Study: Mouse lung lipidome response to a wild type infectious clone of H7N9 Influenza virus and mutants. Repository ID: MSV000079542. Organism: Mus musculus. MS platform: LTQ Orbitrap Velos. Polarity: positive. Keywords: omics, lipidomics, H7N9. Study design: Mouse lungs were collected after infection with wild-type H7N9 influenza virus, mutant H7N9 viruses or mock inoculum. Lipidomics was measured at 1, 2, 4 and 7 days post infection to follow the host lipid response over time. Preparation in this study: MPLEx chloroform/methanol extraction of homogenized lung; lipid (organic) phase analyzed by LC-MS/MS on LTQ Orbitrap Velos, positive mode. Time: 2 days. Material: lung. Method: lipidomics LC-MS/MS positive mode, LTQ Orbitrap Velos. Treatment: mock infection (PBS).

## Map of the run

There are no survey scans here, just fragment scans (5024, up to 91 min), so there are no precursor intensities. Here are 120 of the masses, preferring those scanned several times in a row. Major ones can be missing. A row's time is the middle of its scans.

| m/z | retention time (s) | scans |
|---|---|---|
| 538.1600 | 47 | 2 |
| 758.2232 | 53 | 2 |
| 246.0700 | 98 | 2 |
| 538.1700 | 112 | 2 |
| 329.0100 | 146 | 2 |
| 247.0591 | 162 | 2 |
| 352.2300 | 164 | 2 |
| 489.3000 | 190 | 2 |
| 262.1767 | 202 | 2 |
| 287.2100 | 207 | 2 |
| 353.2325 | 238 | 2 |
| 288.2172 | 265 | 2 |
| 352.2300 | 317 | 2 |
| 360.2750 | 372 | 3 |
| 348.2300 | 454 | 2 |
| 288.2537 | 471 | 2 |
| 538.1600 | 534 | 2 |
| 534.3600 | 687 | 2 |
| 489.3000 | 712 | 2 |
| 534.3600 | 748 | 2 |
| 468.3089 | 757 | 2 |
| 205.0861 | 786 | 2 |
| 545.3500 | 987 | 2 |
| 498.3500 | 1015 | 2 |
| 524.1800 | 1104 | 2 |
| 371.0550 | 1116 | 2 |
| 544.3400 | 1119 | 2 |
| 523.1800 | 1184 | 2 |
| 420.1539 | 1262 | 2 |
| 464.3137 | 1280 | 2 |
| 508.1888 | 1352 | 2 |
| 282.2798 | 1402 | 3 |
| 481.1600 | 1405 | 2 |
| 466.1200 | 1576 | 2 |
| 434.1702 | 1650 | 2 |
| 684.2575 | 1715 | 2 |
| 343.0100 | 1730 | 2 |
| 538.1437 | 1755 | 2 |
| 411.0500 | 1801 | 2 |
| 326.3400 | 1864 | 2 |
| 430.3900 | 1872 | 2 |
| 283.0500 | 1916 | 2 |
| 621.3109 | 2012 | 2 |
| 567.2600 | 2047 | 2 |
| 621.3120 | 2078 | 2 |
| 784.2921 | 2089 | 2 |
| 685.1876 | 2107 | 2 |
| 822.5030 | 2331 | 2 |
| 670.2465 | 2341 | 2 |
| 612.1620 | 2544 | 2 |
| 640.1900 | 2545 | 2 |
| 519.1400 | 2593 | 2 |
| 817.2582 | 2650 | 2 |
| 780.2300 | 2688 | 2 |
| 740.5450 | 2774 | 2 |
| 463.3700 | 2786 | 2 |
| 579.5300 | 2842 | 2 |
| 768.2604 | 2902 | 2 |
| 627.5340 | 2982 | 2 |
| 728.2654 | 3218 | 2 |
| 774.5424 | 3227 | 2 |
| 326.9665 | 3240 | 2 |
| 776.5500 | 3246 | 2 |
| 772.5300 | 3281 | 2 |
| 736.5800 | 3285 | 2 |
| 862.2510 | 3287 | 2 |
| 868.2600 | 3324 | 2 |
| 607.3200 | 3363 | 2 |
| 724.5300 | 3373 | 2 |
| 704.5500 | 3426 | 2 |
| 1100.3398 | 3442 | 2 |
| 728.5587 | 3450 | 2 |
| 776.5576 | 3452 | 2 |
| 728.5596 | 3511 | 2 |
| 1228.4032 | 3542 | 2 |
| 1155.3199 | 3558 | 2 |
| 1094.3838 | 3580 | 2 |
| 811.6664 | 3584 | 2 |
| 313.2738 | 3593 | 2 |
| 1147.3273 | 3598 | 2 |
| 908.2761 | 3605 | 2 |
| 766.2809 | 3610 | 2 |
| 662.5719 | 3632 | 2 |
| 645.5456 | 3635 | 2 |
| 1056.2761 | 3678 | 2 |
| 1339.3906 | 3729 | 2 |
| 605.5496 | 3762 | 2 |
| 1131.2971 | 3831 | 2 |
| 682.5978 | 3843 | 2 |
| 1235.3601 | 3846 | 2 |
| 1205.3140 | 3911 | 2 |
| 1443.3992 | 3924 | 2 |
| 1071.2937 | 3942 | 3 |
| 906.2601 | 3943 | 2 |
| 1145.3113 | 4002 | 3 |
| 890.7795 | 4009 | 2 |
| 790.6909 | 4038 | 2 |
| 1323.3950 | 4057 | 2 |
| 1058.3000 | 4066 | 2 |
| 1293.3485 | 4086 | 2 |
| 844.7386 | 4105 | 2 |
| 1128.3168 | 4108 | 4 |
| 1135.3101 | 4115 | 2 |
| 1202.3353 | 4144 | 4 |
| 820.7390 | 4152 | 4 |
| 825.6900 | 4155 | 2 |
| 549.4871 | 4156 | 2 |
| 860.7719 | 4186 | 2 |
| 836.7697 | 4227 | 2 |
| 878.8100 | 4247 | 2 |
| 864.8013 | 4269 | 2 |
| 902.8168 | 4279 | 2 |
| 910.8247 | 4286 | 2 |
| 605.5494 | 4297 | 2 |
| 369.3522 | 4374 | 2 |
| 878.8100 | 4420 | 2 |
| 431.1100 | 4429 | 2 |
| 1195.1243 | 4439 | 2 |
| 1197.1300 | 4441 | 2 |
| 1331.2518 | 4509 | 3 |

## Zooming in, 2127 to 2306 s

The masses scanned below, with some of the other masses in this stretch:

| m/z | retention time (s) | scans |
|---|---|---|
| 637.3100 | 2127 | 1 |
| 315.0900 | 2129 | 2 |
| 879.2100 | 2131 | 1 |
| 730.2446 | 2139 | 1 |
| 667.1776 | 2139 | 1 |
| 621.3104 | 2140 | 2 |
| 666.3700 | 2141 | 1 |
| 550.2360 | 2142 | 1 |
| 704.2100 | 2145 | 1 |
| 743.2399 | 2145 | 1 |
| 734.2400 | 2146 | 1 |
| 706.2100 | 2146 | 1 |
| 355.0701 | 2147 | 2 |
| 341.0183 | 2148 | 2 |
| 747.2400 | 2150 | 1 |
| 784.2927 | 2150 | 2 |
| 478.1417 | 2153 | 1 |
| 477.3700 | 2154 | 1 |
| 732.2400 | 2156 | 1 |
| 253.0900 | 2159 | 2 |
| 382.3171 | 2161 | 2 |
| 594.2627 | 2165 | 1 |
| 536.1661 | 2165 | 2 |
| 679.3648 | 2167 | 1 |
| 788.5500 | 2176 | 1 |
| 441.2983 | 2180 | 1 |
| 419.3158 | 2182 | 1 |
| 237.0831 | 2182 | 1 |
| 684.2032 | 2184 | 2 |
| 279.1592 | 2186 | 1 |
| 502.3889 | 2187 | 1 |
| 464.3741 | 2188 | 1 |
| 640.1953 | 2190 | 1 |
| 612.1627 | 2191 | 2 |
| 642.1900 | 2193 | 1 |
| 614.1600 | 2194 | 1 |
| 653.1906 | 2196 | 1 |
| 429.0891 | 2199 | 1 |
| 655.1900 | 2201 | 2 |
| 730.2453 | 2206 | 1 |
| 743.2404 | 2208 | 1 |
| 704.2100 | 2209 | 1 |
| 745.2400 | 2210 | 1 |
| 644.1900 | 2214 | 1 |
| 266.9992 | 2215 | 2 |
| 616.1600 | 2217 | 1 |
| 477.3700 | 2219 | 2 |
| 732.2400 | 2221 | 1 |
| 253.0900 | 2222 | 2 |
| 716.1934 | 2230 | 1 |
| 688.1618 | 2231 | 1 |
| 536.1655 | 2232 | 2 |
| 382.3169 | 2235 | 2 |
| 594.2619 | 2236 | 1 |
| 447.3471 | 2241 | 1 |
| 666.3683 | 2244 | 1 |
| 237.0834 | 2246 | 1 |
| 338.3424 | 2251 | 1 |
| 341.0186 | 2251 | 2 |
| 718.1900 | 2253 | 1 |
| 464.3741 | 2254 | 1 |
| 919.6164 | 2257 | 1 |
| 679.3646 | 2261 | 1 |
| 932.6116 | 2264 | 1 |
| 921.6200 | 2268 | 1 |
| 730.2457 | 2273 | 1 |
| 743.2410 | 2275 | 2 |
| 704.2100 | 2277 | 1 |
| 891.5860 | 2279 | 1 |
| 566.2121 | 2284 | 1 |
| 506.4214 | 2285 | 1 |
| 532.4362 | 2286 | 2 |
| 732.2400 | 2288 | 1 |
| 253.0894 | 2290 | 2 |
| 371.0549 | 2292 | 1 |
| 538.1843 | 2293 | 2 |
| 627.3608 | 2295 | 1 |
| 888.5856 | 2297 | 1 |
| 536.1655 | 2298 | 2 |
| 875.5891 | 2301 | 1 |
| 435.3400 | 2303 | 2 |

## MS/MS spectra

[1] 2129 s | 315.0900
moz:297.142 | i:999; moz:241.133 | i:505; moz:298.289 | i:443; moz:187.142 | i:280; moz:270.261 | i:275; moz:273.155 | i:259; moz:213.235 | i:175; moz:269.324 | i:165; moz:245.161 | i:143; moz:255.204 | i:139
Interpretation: No confident formula. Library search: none.

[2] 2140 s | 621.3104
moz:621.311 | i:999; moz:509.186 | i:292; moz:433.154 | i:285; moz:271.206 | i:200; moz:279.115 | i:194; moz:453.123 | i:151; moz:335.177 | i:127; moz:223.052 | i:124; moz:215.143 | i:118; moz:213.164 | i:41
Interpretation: Ion C33H51O7P2+, likely [M+H]+ of C33H50O7P2; structure open. Class: Benzene and substituted derivatives.
Fragment ions: 621.311 = C33H51O7P2+ (precursor); 509.186 = C25H35O7P2+ loss of C8H16; 453.123 = C21H27O7P2+ loss of C12H24; 433.154 = C19H31O7P2+ loss of C14H20; 335.177 = C19H28O3P+; 279.115 = C15H20O3P+; 271.206 = C19H27O+; 223.052 = C11H12O3P+; 215.143 = C15H19O+; 213.164 = C16H21+

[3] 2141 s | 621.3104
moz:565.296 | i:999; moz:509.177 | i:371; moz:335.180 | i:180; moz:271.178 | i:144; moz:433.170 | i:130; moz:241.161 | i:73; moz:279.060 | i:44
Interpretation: The ion is C33H51O7P2+. This scan alone may not settle the call. Much of the strong signal is not assigned to this ion.

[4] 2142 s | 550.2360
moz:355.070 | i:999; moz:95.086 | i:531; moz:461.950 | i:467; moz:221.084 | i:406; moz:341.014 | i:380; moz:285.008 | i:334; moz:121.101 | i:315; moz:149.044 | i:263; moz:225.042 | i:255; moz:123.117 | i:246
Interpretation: Likely siloxane background ion. This scan alone may not settle the call.

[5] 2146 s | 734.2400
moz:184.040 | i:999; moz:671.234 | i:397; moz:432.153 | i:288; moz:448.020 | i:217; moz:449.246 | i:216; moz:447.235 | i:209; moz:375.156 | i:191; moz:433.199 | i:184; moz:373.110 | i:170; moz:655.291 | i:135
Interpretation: Ranked ion formulas (unconfirmed): C33H40N3O16+, score 0.13. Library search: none.

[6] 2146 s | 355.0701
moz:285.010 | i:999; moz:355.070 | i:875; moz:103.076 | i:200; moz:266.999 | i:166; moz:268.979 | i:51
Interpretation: Likely siloxane background ion.

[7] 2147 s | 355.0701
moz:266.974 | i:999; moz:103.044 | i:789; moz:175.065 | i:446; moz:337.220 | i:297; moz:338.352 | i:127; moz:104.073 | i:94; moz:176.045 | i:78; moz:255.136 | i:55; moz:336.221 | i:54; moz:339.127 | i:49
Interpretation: Likely siloxane background ion. This scan alone may not settle the call.

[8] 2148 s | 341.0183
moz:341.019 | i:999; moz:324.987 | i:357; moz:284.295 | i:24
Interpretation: Ranked ion formulas (unconfirmed): C14H14ClN2O2S2+, score 0.15. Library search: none.

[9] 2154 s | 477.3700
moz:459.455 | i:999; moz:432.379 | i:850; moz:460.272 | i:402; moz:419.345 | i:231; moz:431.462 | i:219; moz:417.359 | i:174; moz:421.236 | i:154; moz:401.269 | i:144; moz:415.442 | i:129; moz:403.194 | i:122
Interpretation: Ion formula probably C28H49N2O4+. This scan alone may not settle the call. Much of the strong signal is not assigned to this ion.

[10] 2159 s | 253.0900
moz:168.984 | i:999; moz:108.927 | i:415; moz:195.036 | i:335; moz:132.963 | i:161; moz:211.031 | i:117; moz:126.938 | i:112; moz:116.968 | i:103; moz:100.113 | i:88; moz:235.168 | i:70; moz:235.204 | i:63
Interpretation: No confident formula. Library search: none.

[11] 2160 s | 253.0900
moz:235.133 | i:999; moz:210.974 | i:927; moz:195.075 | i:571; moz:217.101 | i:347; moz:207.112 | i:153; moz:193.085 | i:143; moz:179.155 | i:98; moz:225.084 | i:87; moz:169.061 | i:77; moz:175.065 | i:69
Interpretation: Fragments with one fitting formula: 169.061 C7H9N2O3+. No confident formula. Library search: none.

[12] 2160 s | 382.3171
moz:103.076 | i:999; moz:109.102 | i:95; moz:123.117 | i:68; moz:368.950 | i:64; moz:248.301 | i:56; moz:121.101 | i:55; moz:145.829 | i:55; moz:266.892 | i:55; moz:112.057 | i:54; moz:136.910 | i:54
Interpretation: Fragments with one fitting formula: 123.117 C9H15+, 121.101 C9H13+, 109.102 C8H13+, 103.076 C5H11O2+. No confident formula. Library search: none.

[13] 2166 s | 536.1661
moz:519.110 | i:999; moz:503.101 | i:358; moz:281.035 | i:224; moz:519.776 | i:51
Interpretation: Likely siloxane background ion. This scan alone may not settle the call.

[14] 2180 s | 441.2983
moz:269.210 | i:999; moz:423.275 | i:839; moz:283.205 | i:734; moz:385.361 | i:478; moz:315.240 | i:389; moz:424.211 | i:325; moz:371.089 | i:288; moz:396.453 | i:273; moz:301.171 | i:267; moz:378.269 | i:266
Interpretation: Ion formula probably C26H42NaO4+. This ion alone may not settle the call.

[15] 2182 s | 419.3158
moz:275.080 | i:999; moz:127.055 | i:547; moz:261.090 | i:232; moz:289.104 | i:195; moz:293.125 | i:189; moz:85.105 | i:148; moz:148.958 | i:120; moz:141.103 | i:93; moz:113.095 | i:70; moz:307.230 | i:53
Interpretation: The ion is C26H43O4+. This scan alone may not settle the call. Much of the strong signal is not assigned to this ion.

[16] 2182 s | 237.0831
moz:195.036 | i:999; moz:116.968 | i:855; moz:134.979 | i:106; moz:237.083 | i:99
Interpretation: Likely inorganic or metal-containing ion.

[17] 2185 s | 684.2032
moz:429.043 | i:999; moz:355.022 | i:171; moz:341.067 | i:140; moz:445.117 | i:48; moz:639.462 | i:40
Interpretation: Likely siloxane background ion. This scan alone may not settle the call.

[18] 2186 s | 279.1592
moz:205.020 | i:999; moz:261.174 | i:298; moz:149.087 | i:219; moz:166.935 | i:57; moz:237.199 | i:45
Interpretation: The ion is C16H23O4+. This scan alone may not settle the call. Much of the strong signal is not assigned to this ion.

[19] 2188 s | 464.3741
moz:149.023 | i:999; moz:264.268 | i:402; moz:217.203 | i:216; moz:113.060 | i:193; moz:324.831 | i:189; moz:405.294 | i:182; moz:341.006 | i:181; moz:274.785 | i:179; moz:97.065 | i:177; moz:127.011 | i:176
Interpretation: The ion is C28H50NO4+.
Fragment ions: 264.268 = C18H34N+; 149.023 = C8H5O3+; 113.060 = C6H9O2+; 97.065 = C6H9O+

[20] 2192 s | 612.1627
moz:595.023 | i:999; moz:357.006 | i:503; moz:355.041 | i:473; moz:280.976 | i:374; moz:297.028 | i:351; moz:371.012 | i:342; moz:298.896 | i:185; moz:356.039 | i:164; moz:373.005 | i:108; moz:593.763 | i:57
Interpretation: Likely siloxane background ion. This scan alone may not settle the call.

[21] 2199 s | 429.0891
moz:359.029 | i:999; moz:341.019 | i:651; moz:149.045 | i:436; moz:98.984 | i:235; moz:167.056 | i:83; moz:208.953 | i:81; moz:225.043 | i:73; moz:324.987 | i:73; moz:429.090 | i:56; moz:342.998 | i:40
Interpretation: Likely siloxane background ion.

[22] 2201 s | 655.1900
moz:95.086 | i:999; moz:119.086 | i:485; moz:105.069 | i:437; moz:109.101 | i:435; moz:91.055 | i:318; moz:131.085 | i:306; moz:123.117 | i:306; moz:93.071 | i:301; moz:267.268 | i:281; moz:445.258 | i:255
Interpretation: Fragments with one fitting formula: 131.085 C10H11+, 123.117 C9H15+, 119.086 C9H11+, 109.101 C8H13+, 105.069 C8H9+, 95.086 C7H11+, 93.071 C7H9+, 91.055 C7H7+. No confident formula. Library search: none.

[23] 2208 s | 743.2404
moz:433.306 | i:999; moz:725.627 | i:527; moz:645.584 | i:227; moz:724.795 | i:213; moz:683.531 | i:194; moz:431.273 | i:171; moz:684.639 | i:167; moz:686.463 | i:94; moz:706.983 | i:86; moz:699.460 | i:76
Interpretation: Ion formula probably C33H43O19+. This scan alone may not settle the call. Much of the strong signal is not assigned to this ion.

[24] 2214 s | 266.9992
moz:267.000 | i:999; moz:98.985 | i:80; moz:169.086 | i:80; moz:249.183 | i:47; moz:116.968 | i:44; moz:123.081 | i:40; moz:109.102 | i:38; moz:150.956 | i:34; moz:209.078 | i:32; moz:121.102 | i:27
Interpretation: No confident formula. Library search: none.

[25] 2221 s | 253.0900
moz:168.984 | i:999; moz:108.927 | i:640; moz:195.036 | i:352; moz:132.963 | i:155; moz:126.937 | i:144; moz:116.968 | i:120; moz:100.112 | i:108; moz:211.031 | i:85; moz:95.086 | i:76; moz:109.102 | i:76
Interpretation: Fragments with one fitting formula: 109.102 C8H13+, 95.086 C7H11+. No confident formula. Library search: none.

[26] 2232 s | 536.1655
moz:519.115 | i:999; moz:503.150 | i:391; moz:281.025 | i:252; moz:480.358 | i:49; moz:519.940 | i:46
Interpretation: Likely siloxane background ion. This scan alone may not settle the call.

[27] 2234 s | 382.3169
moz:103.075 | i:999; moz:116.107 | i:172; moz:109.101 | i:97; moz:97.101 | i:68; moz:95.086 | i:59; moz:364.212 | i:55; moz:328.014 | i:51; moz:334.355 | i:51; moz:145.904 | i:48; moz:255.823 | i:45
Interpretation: Fragments with one fitting formula: 109.101 C8H13+, 103.075 C5H11O2+, 97.101 C7H13+, 95.086 C7H11+. No confident formula. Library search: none.

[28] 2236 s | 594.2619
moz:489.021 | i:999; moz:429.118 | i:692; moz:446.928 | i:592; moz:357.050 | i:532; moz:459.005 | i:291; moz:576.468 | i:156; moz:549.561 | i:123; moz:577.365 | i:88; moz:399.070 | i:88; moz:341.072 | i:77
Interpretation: Likely siloxane background ion. This scan alone may not settle the call.

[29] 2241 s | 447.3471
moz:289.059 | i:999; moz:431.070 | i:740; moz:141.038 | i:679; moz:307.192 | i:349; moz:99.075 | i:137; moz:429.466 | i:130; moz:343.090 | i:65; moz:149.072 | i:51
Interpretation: Ion formula probably C28H47O4+. Much of the strong signal is not assigned to this ion.

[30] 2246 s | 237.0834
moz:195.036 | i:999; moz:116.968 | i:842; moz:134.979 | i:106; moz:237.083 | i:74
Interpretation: Likely inorganic or metal-containing ion.

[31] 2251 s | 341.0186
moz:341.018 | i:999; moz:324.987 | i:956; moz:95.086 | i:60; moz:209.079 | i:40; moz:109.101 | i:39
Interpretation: Fragments with one fitting formula: 95.086 C7H11+. Ranked ion formulas (unconfirmed): C10H15O9P2+, score 0.50; C12H15KO7P+, score 0.10. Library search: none.

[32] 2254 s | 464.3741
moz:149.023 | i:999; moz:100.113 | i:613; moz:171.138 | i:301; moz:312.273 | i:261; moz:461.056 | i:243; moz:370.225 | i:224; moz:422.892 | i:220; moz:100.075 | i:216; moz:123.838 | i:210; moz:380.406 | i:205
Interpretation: The ion is C28H50NO4+.
Fragment ions: 171.138 = C10H19O2+; 149.023 = C8H5O3+

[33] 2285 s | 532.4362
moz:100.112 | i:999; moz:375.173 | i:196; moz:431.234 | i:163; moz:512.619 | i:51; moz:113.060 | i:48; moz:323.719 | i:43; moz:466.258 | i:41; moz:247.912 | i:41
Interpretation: Ion formula probably C33H58NO4+. This scan alone may not settle the call.
Fragment ions: 113.060 = C6H9O2+; 100.112 = C6H14N+

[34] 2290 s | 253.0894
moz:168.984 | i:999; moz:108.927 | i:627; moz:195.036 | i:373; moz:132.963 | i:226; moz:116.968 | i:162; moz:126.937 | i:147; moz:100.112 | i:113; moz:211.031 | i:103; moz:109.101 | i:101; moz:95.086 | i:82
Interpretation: Fragments with one fitting formula: 109.101 C8H13+, 95.086 C7H11+. No confident formula. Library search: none.

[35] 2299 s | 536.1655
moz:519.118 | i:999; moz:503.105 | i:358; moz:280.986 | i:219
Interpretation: Likely siloxane background ion. This scan alone may not settle the call.

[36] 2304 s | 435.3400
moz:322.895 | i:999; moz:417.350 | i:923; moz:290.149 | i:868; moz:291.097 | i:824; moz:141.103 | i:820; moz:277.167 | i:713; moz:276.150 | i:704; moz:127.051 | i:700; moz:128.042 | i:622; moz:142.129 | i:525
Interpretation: Fragments with one fitting formula: 141.103 C7H13N2O+, 127.051 C5H7N2O2+. No confident formula. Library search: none.

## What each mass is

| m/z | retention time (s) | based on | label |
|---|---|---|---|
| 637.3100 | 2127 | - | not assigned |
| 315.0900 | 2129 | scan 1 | not assigned |
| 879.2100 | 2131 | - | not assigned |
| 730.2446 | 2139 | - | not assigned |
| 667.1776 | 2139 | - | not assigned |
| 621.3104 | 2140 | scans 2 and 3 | probably C33H50O7P2 [M+H]+ |
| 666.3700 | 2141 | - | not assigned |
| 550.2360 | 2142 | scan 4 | probably a siloxane background ion |
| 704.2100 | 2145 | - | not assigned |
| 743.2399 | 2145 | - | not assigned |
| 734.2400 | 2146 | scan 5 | not assigned |
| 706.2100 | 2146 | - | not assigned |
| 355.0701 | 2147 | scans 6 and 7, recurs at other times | probably a siloxane background ion (perhaps background, or a peak's tail) |
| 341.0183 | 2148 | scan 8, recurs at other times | not assigned (perhaps background, or a peak's tail) |
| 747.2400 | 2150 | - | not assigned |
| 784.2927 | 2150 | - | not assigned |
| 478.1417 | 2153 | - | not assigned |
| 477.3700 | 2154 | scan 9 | tentatively C28H49N2O4+ (the spectrum may be mixed) |
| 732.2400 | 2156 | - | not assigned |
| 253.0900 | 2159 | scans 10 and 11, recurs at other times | not assigned (perhaps background, or a peak's tail) |
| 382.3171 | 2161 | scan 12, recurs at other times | not assigned (perhaps background, or a peak's tail) |
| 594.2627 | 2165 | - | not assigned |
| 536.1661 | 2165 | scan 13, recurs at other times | probably a siloxane background ion (perhaps background, or a peak's tail) |
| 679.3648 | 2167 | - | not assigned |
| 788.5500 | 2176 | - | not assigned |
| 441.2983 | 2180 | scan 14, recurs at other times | tentatively C26H42NaO4+ (perhaps background, or a peak's tail) |
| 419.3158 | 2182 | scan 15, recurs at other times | probably C26H43O4+ (the spectrum may be mixed) (perhaps background, or a peak's tail) |
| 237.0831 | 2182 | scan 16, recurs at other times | probably an inorganic or metal-containing ion (perhaps background, or a peak's tail) |
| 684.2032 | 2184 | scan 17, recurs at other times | probably a siloxane background ion (perhaps background, or a peak's tail) |
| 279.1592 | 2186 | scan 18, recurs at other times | probably C16H23O4+ (the spectrum may be mixed) (perhaps background, or a peak's tail) |
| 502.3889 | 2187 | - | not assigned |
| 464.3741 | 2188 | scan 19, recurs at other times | C28H50NO4+ (perhaps background, or a peak's tail) |
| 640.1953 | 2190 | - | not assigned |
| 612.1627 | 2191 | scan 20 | probably a siloxane background ion |
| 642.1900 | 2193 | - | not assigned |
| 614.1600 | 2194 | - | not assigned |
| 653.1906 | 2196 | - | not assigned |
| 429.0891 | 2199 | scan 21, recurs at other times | probably a siloxane background ion (perhaps background, or a peak's tail) |
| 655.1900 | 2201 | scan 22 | not assigned |
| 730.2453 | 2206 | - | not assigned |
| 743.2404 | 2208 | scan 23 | tentatively C33H43O19+ (the spectrum may be mixed) |
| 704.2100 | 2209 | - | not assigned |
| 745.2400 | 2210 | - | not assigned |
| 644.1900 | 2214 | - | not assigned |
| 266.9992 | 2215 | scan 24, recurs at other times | not assigned (perhaps background, or a peak's tail) |
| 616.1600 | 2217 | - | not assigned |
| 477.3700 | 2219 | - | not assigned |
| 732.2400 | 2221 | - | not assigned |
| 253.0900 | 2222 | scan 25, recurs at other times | not assigned (perhaps background, or a peak's tail) |
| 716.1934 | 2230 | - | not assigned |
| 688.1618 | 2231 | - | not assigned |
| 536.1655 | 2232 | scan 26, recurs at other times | probably a siloxane background ion (perhaps background, or a peak's tail) |
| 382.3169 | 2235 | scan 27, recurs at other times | not assigned (perhaps background, or a peak's tail) |
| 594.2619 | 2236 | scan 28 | probably a siloxane background ion |
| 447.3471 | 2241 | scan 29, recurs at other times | tentatively C28H47O4+ (the spectrum may be mixed) (perhaps background, or a peak's tail) |
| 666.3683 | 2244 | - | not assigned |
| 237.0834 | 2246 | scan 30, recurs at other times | probably an inorganic or metal-containing ion (perhaps background, or a peak's tail) |
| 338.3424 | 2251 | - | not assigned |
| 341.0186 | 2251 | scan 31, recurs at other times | not assigned (perhaps background, or a peak's tail) |
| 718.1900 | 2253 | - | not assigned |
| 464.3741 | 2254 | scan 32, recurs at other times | C28H50NO4+ (perhaps background, or a peak's tail) |
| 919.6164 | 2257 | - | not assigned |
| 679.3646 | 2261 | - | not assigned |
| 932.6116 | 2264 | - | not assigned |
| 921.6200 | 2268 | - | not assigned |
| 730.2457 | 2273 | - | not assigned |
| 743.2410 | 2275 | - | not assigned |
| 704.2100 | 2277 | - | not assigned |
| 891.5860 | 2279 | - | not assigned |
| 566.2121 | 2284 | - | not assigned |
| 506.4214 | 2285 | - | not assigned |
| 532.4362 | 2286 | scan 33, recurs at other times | tentatively C33H58NO4+ (perhaps background, or a peak's tail) |
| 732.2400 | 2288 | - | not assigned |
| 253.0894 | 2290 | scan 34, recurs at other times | not assigned (perhaps background, or a peak's tail) |
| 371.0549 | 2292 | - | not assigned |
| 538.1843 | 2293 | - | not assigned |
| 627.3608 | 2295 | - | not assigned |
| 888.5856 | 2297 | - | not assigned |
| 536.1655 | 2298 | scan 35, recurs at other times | probably a siloxane background ion (perhaps background, or a peak's tail) |
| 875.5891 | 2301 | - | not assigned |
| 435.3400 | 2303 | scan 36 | not assigned |